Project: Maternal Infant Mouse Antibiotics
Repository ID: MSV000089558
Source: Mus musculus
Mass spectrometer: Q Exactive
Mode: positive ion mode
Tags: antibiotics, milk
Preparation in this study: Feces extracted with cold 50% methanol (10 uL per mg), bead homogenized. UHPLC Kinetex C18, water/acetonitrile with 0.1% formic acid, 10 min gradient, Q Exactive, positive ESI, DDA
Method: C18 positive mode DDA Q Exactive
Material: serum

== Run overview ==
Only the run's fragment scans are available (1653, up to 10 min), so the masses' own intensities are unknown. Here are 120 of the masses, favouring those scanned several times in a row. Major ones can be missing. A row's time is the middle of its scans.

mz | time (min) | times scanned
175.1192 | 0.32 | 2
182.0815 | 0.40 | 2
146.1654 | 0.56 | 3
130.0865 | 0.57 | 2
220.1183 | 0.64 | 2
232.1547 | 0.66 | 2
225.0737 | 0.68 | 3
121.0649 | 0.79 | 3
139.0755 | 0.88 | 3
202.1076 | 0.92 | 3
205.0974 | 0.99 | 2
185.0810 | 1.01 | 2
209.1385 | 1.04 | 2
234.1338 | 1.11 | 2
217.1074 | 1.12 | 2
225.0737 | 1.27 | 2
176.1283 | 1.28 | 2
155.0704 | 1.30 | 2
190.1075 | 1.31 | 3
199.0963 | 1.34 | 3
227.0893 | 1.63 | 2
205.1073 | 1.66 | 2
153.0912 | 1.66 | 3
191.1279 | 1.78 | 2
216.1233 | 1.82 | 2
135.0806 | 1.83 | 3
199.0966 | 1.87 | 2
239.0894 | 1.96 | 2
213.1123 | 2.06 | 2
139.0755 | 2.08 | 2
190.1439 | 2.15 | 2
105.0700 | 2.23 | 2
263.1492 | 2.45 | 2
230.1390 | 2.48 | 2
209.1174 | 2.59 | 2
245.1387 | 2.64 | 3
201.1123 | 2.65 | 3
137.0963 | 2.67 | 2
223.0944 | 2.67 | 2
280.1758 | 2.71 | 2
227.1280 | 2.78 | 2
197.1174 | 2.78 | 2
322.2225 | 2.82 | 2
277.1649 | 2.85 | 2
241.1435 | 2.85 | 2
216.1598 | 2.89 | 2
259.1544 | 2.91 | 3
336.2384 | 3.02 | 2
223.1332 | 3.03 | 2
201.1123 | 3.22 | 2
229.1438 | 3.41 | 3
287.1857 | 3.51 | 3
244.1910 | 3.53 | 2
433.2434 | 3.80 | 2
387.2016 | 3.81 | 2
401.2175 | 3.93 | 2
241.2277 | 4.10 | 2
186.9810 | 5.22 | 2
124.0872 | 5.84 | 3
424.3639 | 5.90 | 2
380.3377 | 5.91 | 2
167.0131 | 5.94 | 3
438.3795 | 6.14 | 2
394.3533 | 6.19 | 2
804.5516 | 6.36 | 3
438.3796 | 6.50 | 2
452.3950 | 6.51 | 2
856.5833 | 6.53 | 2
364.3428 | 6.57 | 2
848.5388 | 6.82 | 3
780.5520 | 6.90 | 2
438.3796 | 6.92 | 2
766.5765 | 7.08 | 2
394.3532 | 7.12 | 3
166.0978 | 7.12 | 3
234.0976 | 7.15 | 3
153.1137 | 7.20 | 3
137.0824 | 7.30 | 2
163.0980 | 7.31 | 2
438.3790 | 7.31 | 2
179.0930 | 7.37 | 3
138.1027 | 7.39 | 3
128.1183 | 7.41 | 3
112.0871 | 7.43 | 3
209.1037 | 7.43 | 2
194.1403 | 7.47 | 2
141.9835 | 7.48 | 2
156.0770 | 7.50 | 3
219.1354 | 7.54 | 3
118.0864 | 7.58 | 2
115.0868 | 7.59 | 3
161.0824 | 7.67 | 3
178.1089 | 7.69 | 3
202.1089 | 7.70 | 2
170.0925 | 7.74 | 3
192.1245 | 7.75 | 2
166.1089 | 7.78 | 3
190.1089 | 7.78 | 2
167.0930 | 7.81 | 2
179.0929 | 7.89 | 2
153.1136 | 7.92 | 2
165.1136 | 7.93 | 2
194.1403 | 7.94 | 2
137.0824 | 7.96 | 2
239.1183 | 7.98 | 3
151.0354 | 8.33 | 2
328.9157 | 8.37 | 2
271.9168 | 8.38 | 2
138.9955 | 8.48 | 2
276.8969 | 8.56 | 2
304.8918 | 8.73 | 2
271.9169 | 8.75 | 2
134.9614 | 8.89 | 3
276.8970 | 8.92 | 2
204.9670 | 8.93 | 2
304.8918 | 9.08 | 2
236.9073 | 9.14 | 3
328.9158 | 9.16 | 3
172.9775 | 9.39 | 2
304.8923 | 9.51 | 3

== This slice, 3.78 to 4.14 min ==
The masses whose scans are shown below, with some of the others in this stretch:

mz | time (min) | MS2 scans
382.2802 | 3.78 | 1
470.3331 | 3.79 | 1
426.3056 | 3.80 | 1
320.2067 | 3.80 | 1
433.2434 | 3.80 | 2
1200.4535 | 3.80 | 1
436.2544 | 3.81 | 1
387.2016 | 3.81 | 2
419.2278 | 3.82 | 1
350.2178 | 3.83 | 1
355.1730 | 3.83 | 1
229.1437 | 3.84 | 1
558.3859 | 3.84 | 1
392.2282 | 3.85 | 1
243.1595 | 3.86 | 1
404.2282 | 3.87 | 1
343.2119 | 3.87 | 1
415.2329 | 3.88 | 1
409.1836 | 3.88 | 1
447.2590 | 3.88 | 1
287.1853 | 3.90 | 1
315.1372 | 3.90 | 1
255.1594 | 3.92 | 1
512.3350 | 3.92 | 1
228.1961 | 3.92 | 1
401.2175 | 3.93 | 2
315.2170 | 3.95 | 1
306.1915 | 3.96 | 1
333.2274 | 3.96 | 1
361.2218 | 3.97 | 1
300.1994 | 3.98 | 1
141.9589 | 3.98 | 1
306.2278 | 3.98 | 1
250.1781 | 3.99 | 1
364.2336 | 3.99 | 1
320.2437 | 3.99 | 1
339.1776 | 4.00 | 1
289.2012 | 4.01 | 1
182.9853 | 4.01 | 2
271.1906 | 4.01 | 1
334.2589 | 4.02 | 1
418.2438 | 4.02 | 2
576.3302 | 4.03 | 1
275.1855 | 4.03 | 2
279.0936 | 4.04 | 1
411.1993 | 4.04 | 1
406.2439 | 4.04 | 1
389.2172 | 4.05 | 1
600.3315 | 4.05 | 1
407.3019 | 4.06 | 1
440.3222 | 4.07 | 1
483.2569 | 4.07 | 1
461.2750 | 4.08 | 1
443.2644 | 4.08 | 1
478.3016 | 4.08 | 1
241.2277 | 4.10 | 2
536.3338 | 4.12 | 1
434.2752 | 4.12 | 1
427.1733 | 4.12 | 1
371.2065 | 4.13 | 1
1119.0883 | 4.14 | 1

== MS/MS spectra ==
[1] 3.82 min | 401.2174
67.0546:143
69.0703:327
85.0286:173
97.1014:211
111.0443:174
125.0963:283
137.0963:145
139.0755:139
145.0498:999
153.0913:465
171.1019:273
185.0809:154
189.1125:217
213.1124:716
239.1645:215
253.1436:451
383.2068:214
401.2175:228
Tentative composition C20H33O8+.
Fragment ions:
  401.2175 precursor
  383.2068 C20H31O7+ (H2O lost)
  253.1436 C14H21O4+
  239.1645 C14H23O3+
  213.1124 C11H17O4+
  189.1125 C9H17O4+
  185.0809 C9H13O4+
  171.1019 C9H15O3+
  153.0913 C9H13O2+
  145.0498 C6H9O4+
  139.0755 C8H11O2+
  137.0963 C9H13O+
  125.0963 C8H13O+
  111.0443 C6H7O2+
  97.1014 C7H13+
  85.0286 C4H5O2+
  69.0703 C5H9+
  67.0546 C5H7+

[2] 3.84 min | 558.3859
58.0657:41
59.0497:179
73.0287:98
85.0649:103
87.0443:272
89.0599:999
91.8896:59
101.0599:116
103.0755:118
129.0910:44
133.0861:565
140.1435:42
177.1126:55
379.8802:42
C26H56NO11+; most likely C26H52O11 as [M+NH4]+. No structure assigned. This scan alone may not settle the call.
Fragment ions:
  177.1126 C8H17O4+
  133.0861 C6H13O3+
  129.0910 C7H13O2+
  103.0755 C5H11O2+
  101.0599 C5H9O2+
  89.0599 C4H9O2+
  87.0443 C4H7O2+
  85.0649 C5H9O+
  73.0287 C3H5O2+
  59.0497 C3H7O+

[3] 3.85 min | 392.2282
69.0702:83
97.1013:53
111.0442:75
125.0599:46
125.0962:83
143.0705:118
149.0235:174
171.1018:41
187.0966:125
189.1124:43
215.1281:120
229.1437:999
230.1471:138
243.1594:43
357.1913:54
C18H34NO8+; most likely C18H30O8 as [M+NH4]+. No structure assigned. Class: Carboxylic acids and derivatives.
Fragment ions:
  357.1913 C18H29O7+ (H2O + NH3 lost)
  243.1594 C13H23O4+
  229.1437 C12H21O4+
  215.1281 C11H19O4+
  189.1124 C9H17O4+
  187.0966 C9H15O4+
  171.1018 C9H15O3+
  149.0235 C8H5O3+
  143.0705 C7H11O3+
  125.0962 C8H13O+
  125.0599 C7H9O2+
  111.0442 C6H7O2+
  97.1013 C7H13+
  69.0702 C5H9+

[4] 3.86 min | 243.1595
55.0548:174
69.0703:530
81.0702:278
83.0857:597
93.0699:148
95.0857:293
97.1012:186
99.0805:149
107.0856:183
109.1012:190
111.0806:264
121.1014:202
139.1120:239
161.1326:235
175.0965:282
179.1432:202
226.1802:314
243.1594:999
Neutral losses: CH2O2 + H2O to 179.1432, C5H8 to 175.0965, C6H10O4 to 97.1012. Low-mass fragments fit 139.1120 C9H15O+, 121.1014 C9H13+, 111.0806 C7H11O+, 109.1012 C8H13+, 107.0856 C8H11+, 99.0805 C6H11O+, 97.1012 C7H13+, 95.0857 C7H11+, 93.0699 C7H9+, 83.0857 C6H11+, 81.0702 C6H9+, 69.0703 C5H9+, 55.0548 C4H7+. No confident formula. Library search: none.

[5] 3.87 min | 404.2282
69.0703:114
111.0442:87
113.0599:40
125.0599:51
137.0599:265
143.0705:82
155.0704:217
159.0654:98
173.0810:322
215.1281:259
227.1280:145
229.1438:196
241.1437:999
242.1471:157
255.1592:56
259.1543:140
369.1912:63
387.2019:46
C19H34NO8+; most likely C19H30O8 as [M+NH4]+. No structure assigned.
Fragment ions:
  387.2019 C19H31O8+ (NH3 lost)
  369.1912 C19H29O7+ (H2O + NH3 lost)
  259.1543 C13H23O5+
  255.1592 C14H23O4+
  241.1437 C13H21O4+
  229.1438 C12H21O4+
  227.1280 C12H19O4+
  215.1281 C11H19O4+
  173.0810 C8H13O4+
  159.0654 C7H11O4+
  155.0704 C8H11O3+
  143.0705 C7H11O3+
  137.0599 C8H9O2+
  125.0599 C7H9O2+
  113.0599 C6H9O2+
  111.0442 C6H7O2+
  69.0703 C5H9+
Structure candidates for C19H30O8 [M+NH4]+, most likely first:
  CC1(C)COC(=O)CCCCC(=O)OCCOC(=O)CCCCC(=O)OC1: 13%
  none of these: 87%

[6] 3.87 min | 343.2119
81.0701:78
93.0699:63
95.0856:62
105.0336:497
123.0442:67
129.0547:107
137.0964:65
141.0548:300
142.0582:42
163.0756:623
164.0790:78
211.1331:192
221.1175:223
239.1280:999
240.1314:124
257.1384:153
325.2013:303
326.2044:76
Composition C18H31O6+; not identified further.
Fragment ions:
  325.2013 C18H29O5+ (H2O lost)
  257.1384 C13H21O5+ (C5H10O lost)
  239.1280 C13H19O4+
  211.1331 C12H19O3+
  163.0756 C10H11O2+
  141.0548 C7H9O3+
  137.0964 C9H13O+
  129.0547 C6H9O3+
  123.0442 C7H7O2+
  105.0336 C7H5O+
  95.0856 C7H11+
  93.0699 C7H9+
  81.0701 C6H9+

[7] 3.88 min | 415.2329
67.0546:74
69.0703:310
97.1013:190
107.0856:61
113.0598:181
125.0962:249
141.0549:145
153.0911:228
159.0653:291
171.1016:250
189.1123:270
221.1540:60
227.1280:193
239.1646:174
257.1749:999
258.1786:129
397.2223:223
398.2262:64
Composition C21H35O8+; not identified further.
Fragment ions:
  397.2223 C21H33O7+ (H2O lost)
  257.1749 C14H25O4+
  239.1646 C14H23O3+
  227.1280 C12H19O4+
  221.1540 C14H21O2+
  189.1123 C9H17O4+
  171.1016 C9H15O3+
  159.0653 C7H11O4+
  153.0911 C9H13O2+
  141.0549 C7H9O3+
  125.0962 C8H13O+
  113.0598 C6H9O2+
  107.0856 C8H11+
  97.1013 C7H13+
  69.0703 C5H9+
  67.0546 C5H7+

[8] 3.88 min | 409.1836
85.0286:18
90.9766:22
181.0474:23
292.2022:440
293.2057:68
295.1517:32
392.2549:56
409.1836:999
Appears at about the same time as scan 5, and together they fit one molecule, C19H30O8, as [M+NH4]+ there and [M+Na]+ here. That would make the ion C19H30NaO8+.
Fragment ions:
  409.1836 precursor
  295.1517 C14H24NaO5+
  181.0474 C7H10NaO4+
  85.0286 C4H5O2+

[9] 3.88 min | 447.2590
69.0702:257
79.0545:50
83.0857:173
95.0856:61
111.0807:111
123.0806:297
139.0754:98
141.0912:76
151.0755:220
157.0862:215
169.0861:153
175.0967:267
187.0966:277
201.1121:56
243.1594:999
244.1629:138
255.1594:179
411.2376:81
C22H39O9+; most likely C22H38O9 as [M+H]+. No structure assigned. This scan alone may not settle the call.
Fragment ions:
  411.2376 C22H35O7+ (2 H2O lost)
  255.1594 C14H23O4+
  243.1594 C13H23O4+
  201.1121 C10H17O4+
  187.0966 C9H15O4+
  175.0967 C8H15O4+
  169.0861 C9H13O3+
  157.0862 C8H13O3+
  151.0755 C9H11O2+
  141.0912 C8H13O2+
  139.0754 C8H11O2+
  123.0806 C8H11O+
  111.0807 C7H11O+
  95.0856 C7H11+
  83.0857 C6H11+
  79.0545 C6H7+
  69.0702 C5H9+

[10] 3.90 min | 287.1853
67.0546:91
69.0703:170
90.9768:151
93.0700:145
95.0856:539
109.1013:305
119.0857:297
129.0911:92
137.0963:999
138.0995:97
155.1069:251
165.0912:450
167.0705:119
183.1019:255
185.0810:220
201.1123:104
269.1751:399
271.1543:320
C15H27O5+; most likely C15H26O5 as [M+H]+. No structure assigned.
Fragment ions:
  271.1543 C14H23O5+ (CH4 lost)
  269.1751 C15H25O4+ (H2O lost)
  201.1123 C10H17O4+ (C5H10O lost)
  185.0810 C9H13O4+
  183.1019 C10H15O3+
  155.1069 C9H15O2+
  137.0963 C9H13O+
  129.0911 C7H13O2+
  119.0857 C9H11+
  109.1013 C8H13+
  95.0856 C7H11+
  93.0700 C7H9+
  69.0703 C5H9+
  67.0546 C5H7+

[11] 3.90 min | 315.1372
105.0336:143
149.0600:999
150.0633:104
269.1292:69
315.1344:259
Ranked ion formulas (unconfirmed): C14H23N2O4S+, score 0.84. The first would be C14H22N2O4S as [M+H]+. Under C14H23N2O4S+: fragment formulas: 149.0600 C9H9O2+, 105.0336 C7H5O+. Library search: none.

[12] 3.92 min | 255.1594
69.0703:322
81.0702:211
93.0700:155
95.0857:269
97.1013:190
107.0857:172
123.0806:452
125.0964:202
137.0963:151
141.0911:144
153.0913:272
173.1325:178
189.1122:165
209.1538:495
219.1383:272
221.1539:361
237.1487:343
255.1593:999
Composition C14H23O4+; not identified further.
Fragment ions:
  255.1593 precursor
  237.1487 C14H21O3+ (H2O lost)
  219.1383 C14H19O2+ (2 H2O lost)
  209.1538 C13H21O2+ (CH2O2 lost)
  189.1122 C9H17O4+ (C5H6 lost)
  173.1325 C13H17+
  153.0913 C9H13O2+
  141.0911 C8H13O2+
  137.0963 C9H13O+
  125.0964 C8H13O+
  123.0806 C8H11O+
  107.0857 C8H11+
  97.1013 C7H13+
  95.0857 C7H11+
  93.0700 C7H9+
  81.0702 C6H9+
  69.0703 C5H9+

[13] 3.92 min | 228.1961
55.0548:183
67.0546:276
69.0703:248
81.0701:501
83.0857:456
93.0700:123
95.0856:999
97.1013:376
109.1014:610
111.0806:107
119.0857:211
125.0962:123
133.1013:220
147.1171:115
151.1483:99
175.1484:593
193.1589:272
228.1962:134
Composition C13H26NO2+; not identified further. Class: Fatty Acyls.
Fragment ions:
  228.1962 precursor
  193.1589 C13H21O+ (H2O + NH3 lost)
  175.1484 C13H19+ (2 H2O + NH3 lost)
  151.1483 C11H19+ (C2H7NO2 lost)
  147.1171 C11H15+
  133.1013 C10H13+
  125.0962 C8H13O+
  119.0857 C9H11+
  111.0806 C7H11O+
  109.1014 C8H13+
  97.1013 C7H13+
  95.0856 C7H11+
  93.0700 C7H9+
  83.0857 C6H11+
  81.0701 C6H9+
  69.0703 C5H9+
  67.0546 C5H7+
  55.0548 C4H7+

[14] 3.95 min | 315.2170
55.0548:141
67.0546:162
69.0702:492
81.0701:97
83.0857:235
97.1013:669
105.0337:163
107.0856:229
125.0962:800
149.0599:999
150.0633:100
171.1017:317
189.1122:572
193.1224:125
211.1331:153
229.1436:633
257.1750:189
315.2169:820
Tentative composition C17H31O5+.
Fragment ions:
  315.2169 precursor
  257.1750 C14H25O4+ (C3H6O lost)
  229.1436 C12H21O4+ (C5H10O lost)
  211.1331 C12H19O3+
  189.1122 C9H17O4+
  171.1017 C9H15O3+
  149.0599 C9H9O2+
  125.0962 C8H13O+
  107.0856 C8H11+
  105.0337 C7H5O+
  97.1013 C7H13+
  83.0857 C6H11+
  81.0701 C6H9+
  69.0702 C5H9+
  67.0546 C5H7+
  55.0548 C4H7+

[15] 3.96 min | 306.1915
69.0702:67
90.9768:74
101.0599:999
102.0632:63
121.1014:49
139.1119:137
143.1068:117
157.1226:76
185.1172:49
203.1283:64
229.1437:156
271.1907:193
C14H28NO6+; most likely C14H24O6 as [M+NH4]+. No structure assigned.
Fragment ions:
  229.1437 C12H21O4+ (C2H7NO2 lost)
  203.1283 C10H19O4+
  185.1172 C10H17O3+
  157.1226 C9H17O2+
  143.1068 C8H15O2+
  139.1119 C9H15O+
  121.1014 C9H13+
  101.0599 C5H9O2+
  69.0702 C5H9+

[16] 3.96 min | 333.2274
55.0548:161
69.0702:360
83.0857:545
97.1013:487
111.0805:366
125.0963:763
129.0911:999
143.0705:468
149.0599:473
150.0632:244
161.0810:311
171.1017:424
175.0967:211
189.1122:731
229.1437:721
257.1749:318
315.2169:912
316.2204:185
C17H33O6+; most likely C17H32O6 as [M+H]+. No structure assigned. Class: Fatty Acyls.
Fragment ions:
  315.2169 C17H31O5+ (H2O lost)
  257.1749 C14H25O4+ (C3H8O2 lost)
  229.1437 C12H21O4+
  189.1122 C9H17O4+
  175.0967 C8H15O4+
  171.1017 C9H15O3+
  161.0810 C7H13O4+
  149.0599 C9H9O2+
  143.0705 C7H11O3+
  129.0911 C7H13O2+
  125.0963 C8H13O+
  111.0805 C7H11O+
  97.1013 C7H13+
  83.0857 C6H11+
  69.0702 C5H9+
  55.0548 C4H7+

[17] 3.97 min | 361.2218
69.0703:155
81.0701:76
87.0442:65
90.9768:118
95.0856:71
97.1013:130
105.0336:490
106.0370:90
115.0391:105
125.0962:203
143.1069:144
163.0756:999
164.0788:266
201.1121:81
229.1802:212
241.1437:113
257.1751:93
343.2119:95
Neutral losses: C5H8O4 to 229.1802. Ranked ion formulas (unconfirmed): C18H33O7+, score 0.83. The first would be C18H32O7 as [M+H]+. Under C18H33O7+: peaks explained: 343.2119 C18H31O6+, 257.1751 C14H25O4+, 241.1437 C13H21O4+, 229.1802 C13H25O3+, 201.1121 C10H17O4+, 163.0756 C10H11O2+, 143.1069 C8H15O2+, 125.0962 C8H13O+, 115.0391 C5H7O3+, 105.0336 C7H5O+, 97.1013 C7H13+, 95.0856 C7H11+, 87.0442 C4H7O2+, 81.0701 C6H9+, 69.0703 C5H9+. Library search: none.

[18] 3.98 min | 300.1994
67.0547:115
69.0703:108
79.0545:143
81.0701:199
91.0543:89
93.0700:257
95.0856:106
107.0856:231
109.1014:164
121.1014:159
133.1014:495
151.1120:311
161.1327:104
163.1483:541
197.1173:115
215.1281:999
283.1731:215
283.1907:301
Composition C16H30NO2S+; not identified further. This scan alone may not settle the call.
Fragment ions:
  283.1731 C16H27O2S+ (NH3 lost)
  163.1483 C12H19+
  161.1327 C12H17+
  151.1120 C10H15O+
  133.1014 C10H13+
  121.1014 C9H13+
  109.1014 C8H13+
  107.0856 C8H11+
  95.0856 C7H11+
  93.0700 C7H9+
  91.0543 C7H7+
  81.0701 C6H9+
  79.0545 C6H7+
  69.0703 C5H9+
  67.0547 C5H7+

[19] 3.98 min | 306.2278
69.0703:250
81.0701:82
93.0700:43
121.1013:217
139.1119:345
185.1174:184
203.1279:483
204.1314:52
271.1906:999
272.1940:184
C15H32NO5+; most likely C15H28O5 as [M+NH4]+. No structure assigned.
Fragment ions:
  271.1906 C15H27O4+ (H2O + NH3 lost)
  203.1279 C10H19O4+
  139.1119 C9H15O+
  121.1013 C9H13+
  93.0700 C7H9+
  81.0701 C6H9+
  69.0703 C5H9+
Structure candidates for C15H28O5 [M+NH4]+, most likely first:
  neopentyl glycol sebacate, CC(C)(CO)COC(=O)CCCCCCCCC(=O)O: 44%
  none of these: 56%

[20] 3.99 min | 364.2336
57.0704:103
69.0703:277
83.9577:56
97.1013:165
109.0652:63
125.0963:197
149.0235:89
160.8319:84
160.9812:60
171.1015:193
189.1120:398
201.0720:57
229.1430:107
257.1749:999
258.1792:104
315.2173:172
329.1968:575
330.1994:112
Tentative composition C17H34NO7+. Another ion of the same compound would help confirm this.
Fragment ions:
  329.1968 C17H29O6+ (H2O + NH3 lost)
  257.1749 C14H25O4+
  229.1430 C12H21O4+
  189.1120 C9H17O4+
  171.1015 C9H15O3+
  149.0235 C8H5O3+
  125.0963 C8H13O+
  109.0652 C7H9O+
  97.1013 C7H13+
  69.0703 C5H9+
  57.0704 C4H9+

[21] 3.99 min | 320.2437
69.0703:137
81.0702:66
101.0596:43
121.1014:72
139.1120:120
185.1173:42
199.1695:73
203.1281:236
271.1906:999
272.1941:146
C16H34NO5+; most likely C16H30O5 as [M+NH4]+. No structure assigned.
Fragment ions:
  271.1906 C15H27O4+
  203.1281 C10H19O4+
  199.1695 C12H23O2+
  139.1120 C9H15O+
  121.1014 C9H13+
  101.0596 C5H9O2+
  81.0702 C6H9+
  69.0703 C5H9+

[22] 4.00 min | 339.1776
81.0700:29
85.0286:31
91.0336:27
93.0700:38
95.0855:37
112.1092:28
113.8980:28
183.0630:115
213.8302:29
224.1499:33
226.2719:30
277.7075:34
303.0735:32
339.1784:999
Low-mass fragments fit 95.0855 C7H11+, 93.0700 C7H9+, 85.0286 C4H5O2+, 81.0700 C6H9+. No confident formula. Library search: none.

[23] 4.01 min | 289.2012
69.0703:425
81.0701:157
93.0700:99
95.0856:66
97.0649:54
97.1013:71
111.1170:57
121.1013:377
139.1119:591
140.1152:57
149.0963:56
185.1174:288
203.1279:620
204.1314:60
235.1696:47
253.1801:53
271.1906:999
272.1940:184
Elutes with scan 19, and together they fit one molecule, C15H28O5, as [M+NH4]+ there and [M+H]+ here. [M+H]+ of C15H28O5; best candidate, uncertain: neopentyl glycol sebacate, CC(C)(CO)COC(=O)CCCCCCCCC(=O)O.
Fragment ions:
  271.1906 C15H27O4+ (H2O lost)
  253.1801 C15H25O3+ (2 H2O lost)
  235.1696 C15H23O2+ (3 H2O lost)
  203.1279 C10H19O4+ (C5H10O lost)
  185.1174 C10H17O3+
  149.0963 C10H13O+
  139.1119 C9H15O+
  121.1013 C9H13+
  111.1170 C8H15+
  97.1013 C7H13+
  97.0649 C6H9O+
  95.0856 C7H11+
  93.0700 C7H9+
  81.0701 C6H9+
  69.0703 C5H9+
Structure candidates for C15H28O5 [M+H]+, most likely first:
  neopentyl glycol sebacate, CC(C)(CO)COC(=O)CCCCCCCCC(=O)O: 51%
  10-(5-hydroxypentoxy)-10-oxodecanoic acid, O=C(O)CCCCCCCCC(=O)OCCCCCO: 4%
  10-(4-hydroxypentoxy)-10-oxodecanoic acid, CC(O)CCCOC(=O)CCCCCCCCC(=O)O: 4%
  none of these: 41%

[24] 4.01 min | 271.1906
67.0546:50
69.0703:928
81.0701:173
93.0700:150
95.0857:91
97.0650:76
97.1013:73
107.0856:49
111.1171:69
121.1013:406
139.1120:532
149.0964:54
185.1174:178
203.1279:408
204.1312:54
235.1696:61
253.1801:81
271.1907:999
Appears at about the same time as scan 23, and the two masses fit one molecule, C15H28O5, as [M+H]+ there and [M+H-H2O]+ here. The ion is then C15H27O4+.
Fragment ions:
  271.1907 precursor
  253.1801 C15H25O3+ (H2O lost)
  235.1696 C15H23O2+ (2 H2O lost)
  203.1279 C10H19O4+ (C5H8 lost)
  185.1174 C10H17O3+ (C5H10O lost)
  149.0964 C10H13O+
  139.1120 C9H15O+
  121.1013 C9H13+
  111.1171 C8H15+
  107.0856 C8H11+
  97.1013 C7H13+
  97.0650 C6H9O+
  95.0857 C7H11+
  93.0700 C7H9+
  81.0701 C6H9+
  69.0703 C5H9+
  67.0546 C5H7+

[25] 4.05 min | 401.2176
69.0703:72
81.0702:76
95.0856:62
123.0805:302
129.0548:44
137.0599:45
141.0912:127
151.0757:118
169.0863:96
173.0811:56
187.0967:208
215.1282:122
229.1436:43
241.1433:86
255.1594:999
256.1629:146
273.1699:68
Tentative composition C20H33O8+.
Fragment ions:
  273.1699 C14H25O5+
  255.1594 C14H23O4+
  241.1433 C13H21O4+
  229.1436 C12H21O4+
  215.1282 C11H19O4+
  187.0967 C9H15O4+
  173.0811 C8H13O4+
  169.0863 C9H13O3+
  151.0757 C9H11O2+
  141.0912 C8H13O2+
  137.0599 C8H9O2+
  129.0548 C6H9O3+
  123.0805 C8H11O+
  95.0856 C7H11+
  81.0702 C6H9+
  69.0703 C5H9+

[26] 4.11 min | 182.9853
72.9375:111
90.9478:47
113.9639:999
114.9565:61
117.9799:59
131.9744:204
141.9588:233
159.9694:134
Likely inorganic or metal-containing ion.

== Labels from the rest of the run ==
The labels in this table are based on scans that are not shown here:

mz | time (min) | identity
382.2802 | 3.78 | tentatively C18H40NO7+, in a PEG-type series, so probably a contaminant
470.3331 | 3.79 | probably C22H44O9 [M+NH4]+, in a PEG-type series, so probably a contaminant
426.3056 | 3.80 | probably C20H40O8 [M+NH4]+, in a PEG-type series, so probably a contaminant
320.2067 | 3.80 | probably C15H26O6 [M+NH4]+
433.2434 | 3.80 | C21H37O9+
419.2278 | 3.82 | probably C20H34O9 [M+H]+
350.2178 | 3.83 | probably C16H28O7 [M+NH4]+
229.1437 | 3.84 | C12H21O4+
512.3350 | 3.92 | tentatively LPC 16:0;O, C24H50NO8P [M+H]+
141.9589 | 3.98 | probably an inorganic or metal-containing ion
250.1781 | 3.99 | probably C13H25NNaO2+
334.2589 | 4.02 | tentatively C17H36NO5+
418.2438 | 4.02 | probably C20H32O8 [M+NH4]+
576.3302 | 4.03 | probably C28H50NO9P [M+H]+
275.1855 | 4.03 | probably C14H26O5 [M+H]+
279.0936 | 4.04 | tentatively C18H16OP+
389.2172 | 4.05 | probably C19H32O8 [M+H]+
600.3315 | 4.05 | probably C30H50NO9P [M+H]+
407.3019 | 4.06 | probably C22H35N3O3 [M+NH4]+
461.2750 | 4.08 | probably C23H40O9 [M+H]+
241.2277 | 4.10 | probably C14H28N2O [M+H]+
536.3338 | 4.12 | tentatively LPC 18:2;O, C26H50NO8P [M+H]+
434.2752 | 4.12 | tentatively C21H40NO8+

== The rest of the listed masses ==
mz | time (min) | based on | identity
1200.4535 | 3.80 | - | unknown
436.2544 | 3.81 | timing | probably [M+NH4]+ of the molecule that gives 419.2278 (C20H34O9)
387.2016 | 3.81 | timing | probably [M+H]+ of the molecule that gives 404.2282 (C19H30O8)
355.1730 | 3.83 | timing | probably [M+Na]+ of the molecule that gives 350.2178 (C16H28O7)
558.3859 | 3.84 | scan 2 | probably C26H52O11 [M+NH4]+, in a PEG-type series, so probably a contaminant
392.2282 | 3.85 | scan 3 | probably C18H30O8 [M+NH4]+
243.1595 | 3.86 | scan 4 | unknown
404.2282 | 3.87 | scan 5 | probably C19H30O8 [M+NH4]+
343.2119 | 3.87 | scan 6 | C18H31O6+
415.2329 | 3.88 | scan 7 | C21H35O8+
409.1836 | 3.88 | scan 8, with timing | probably [M+Na]+ of the molecule that gives 404.2282 (C19H30O8)
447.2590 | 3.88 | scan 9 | probably C22H38O9 [M+H]+
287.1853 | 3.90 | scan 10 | probably C15H26O5 [M+H]+
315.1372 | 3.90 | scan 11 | unknown
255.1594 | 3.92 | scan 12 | C14H23O4+
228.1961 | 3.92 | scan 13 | C13H26NO2+
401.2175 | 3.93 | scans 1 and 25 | tentatively C20H33O8+
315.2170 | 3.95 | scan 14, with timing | probably [M+H-H2O]+ of the molecule that gives 333.2274 (C17H32O6)
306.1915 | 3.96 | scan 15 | probably C14H24O6 [M+NH4]+
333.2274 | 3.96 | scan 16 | probably C17H32O6 [M+H]+
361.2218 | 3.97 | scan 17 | unknown
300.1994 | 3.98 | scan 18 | probably C16H30NO2S+
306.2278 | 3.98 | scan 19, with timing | probably [M+NH4]+ of the molecule that gives 289.2012 (tentatively neopentyl glycol sebacate), usually a lab contaminant
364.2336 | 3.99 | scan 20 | tentatively C17H34NO7+
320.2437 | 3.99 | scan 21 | probably C16H30O5 [M+NH4]+
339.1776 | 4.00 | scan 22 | unknown
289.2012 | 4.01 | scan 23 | tentatively neopentyl glycol sebacate, C15H28O5 [M+H]+, usually a lab contaminant
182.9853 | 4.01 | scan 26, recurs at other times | probably an inorganic or metal-containing ion (perhaps background, or a peak's tail)
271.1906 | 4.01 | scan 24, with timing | probably [M+H-H2O]+ of the molecule that gives 289.2012 (tentatively neopentyl glycol sebacate), usually a lab contaminant
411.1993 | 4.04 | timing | probably [M+Na]+ of the molecule that gives 389.2172 (C19H32O8)
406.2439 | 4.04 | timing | probably [M+NH4]+ of the molecule that gives 389.2172 (C19H32O8)
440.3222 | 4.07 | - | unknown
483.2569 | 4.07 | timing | probably [M+Na]+ of the molecule that gives 461.2750 (C23H40O9)
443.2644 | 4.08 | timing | probably [M+H-H2O]+ of the molecule that gives 461.2750 (C23H40O9)
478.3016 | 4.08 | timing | probably [M+NH4]+ of the molecule that gives 461.2750 (C23H40O9)
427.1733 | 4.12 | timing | probably [M+K]+ of the molecule that gives 389.2172 (C19H32O8)
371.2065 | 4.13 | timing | probably [M+H-H2O]+ of the molecule that gives 389.2172 (C19H32O8)
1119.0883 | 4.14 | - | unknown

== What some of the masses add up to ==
- At 3.82 min, 2 masses probably come from one molecule, C20H34O9: 419.2278 [M+H]+ and 436.2544 [M+NH4]+.
- At 3.83 min, 2 masses probably come from one molecule, C16H28O7: 350.2178 [M+NH4]+ and 355.1730 [M+Na]+.
- At 3.87 min, 3 masses probably come from one molecule, C19H30O8: 404.2282 [M+NH4]+, 387.2016 [M+H]+ and 409.1836 [M+Na]+.
- At 3.96 min, 2 masses probably come from one molecule, C17H32O6: 333.2274 [M+H]+ and 315.2170 [M+H-H2O]+.
- At 4.01 min, 3 masses probably come from one molecule, tentatively neopentyl glycol sebacate (C15H28O5), usually a lab contaminant: 289.2012 [M+H]+, 306.2278 [M+NH4]+ and 271.1906 [M+H-H2O]+.
- At 4.05 min, 5 masses probably come from one molecule, C19H32O8: 389.2172 [M+H]+, 411.1993 [M+Na]+, 406.2439 [M+NH4]+, 427.1733 [M+K]+ and 371.2065 [M+H-H2O]+.
- At 4.08 min, 4 masses probably come from one molecule, C23H40O9: 461.2750 [M+H]+, 483.2569 [M+Na]+, 478.3016 [M+NH4]+ and 443.2644 [M+H-H2O]+.